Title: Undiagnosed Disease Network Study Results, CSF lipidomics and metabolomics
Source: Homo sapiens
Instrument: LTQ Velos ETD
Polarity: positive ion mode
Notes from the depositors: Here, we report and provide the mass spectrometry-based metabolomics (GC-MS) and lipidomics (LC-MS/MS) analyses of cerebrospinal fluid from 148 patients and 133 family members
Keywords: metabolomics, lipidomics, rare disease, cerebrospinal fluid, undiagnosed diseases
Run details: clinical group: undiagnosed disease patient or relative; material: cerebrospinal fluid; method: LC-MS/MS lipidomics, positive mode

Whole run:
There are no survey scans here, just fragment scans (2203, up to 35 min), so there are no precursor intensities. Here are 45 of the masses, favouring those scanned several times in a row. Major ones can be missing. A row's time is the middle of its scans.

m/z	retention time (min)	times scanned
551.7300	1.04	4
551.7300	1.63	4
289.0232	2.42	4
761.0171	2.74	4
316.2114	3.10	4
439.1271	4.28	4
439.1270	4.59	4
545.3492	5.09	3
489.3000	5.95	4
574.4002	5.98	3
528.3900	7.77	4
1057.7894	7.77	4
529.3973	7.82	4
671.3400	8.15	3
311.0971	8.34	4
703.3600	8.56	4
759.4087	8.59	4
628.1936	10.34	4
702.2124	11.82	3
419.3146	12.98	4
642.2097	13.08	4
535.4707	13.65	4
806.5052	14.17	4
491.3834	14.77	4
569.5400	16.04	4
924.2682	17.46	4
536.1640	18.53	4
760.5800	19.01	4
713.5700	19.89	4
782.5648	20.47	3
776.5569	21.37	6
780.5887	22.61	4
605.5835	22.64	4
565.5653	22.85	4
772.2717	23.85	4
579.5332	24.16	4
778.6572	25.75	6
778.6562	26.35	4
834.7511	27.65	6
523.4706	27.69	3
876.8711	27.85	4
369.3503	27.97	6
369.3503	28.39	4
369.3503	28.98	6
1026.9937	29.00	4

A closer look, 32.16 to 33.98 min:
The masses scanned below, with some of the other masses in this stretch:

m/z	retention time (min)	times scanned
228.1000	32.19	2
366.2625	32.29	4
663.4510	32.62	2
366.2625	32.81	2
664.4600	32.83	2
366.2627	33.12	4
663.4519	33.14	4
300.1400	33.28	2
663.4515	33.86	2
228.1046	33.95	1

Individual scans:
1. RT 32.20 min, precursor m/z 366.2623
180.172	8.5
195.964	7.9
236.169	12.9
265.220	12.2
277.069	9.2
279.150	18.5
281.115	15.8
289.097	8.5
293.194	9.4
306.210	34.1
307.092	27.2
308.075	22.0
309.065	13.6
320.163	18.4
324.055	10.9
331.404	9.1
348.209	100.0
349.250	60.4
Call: Tentative composition C21H36NO4+. A better scan would help confirm this. Much of the strong signal is not assigned to this ion.

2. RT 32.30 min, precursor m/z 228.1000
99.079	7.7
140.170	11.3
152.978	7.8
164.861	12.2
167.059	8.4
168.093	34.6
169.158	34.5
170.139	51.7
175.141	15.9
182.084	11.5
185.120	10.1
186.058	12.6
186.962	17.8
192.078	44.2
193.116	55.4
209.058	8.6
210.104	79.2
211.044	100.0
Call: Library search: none. Formula: undetermined.

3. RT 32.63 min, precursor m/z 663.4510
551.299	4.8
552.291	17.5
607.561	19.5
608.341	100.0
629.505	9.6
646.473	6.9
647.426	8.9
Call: Composition C42H64O4P+; not identified further. A better scan would help confirm this. Much of the strong signal is not assigned to this ion.

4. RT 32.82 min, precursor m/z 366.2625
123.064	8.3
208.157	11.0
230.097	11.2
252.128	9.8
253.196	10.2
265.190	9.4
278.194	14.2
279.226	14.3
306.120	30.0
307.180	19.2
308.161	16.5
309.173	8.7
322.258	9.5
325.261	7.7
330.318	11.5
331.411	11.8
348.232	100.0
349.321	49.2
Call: Tentative composition C21H36NO4+. A better scan would help confirm this. Much of the strong signal is not assigned to this ion.

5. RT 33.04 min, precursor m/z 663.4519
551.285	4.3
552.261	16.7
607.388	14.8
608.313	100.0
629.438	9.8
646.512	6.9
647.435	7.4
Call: Composition C42H64O4P+; not identified further. A better scan would help confirm this. Much of the strong signal is not assigned to this ion.

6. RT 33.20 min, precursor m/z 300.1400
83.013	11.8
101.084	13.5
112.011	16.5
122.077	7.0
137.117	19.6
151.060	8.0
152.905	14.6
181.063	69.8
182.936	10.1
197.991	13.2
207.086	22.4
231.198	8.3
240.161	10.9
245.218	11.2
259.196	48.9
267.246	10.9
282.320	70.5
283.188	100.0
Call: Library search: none. Formula: undetermined. By mass alone: 151.060 C5H11O5+, 83.013 C4H3O2+.

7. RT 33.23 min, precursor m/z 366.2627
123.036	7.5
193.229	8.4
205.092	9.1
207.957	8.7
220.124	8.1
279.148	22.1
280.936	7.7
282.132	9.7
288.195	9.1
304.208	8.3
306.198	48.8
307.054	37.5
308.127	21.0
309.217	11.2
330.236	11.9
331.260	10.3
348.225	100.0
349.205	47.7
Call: Tentative composition C21H36NO4+. Much of the strong signal is not assigned to this ion.

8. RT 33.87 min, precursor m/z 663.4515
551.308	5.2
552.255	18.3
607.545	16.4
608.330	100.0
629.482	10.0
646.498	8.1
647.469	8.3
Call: Composition C42H64O4P+; not identified further. A better scan would help confirm this. Much of the strong signal is not assigned to this ion.

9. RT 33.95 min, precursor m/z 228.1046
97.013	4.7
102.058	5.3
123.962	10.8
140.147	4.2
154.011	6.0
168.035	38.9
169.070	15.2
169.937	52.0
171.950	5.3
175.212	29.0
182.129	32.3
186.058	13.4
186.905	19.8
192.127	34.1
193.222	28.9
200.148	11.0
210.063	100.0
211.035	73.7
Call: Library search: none. Formula: undetermined. Neutral losses: HCl to 192.127, C3H6 to 186.058.

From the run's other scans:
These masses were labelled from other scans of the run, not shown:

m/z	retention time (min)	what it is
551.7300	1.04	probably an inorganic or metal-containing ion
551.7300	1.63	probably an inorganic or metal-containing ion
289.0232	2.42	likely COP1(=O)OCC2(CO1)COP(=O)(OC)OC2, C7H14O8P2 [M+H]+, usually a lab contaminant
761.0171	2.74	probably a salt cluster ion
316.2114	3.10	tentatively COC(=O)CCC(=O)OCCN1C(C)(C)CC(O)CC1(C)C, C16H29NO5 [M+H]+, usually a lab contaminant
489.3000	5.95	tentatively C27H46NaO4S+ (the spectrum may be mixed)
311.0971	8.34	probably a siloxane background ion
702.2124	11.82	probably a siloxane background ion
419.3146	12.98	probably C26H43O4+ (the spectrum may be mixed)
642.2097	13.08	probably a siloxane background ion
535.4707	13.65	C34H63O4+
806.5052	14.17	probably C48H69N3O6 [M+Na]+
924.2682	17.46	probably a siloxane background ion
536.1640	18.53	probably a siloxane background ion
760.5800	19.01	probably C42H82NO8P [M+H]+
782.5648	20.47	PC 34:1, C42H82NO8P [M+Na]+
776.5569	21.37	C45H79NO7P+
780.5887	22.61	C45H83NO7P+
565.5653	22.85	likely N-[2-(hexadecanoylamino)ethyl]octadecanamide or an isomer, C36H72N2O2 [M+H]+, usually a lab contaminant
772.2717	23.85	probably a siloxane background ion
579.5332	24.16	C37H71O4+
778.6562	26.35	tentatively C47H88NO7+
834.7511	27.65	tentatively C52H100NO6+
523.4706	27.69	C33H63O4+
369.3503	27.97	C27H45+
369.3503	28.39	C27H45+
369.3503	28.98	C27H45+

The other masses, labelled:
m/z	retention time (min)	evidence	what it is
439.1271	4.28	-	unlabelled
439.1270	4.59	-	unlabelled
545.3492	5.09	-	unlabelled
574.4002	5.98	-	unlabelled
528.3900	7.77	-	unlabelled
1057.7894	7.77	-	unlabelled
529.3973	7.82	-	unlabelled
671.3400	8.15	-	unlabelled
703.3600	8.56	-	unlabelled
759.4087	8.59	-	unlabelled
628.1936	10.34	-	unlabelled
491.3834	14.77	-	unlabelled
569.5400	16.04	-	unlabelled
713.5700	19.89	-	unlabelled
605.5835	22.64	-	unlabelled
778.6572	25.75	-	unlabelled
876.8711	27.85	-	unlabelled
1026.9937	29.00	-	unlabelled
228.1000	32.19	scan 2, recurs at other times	unlabelled (perhaps background, or a peak's tail)
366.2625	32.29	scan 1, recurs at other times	tentatively C21H36NO4+ (the spectrum may be mixed) (perhaps background, or a peak's tail)
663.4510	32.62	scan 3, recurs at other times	probably C42H64O4P+ (the spectrum may be mixed) (perhaps background, or a peak's tail)
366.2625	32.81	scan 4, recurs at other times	tentatively C21H36NO4+ (the spectrum may be mixed) (perhaps background, or a peak's tail)
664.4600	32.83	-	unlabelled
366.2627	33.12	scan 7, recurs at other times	tentatively C21H36NO4+ (the spectrum may be mixed) (perhaps background, or a peak's tail)
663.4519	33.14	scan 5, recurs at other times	probably C42H64O4P+ (the spectrum may be mixed) (perhaps background, or a peak's tail)
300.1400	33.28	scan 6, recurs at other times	unlabelled (perhaps background, or a peak's tail)
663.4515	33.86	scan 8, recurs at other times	probably C42H64O4P+ (the spectrum may be mixed) (perhaps background, or a peak's tail)
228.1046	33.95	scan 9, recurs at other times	unlabelled (perhaps background, or a peak's tail)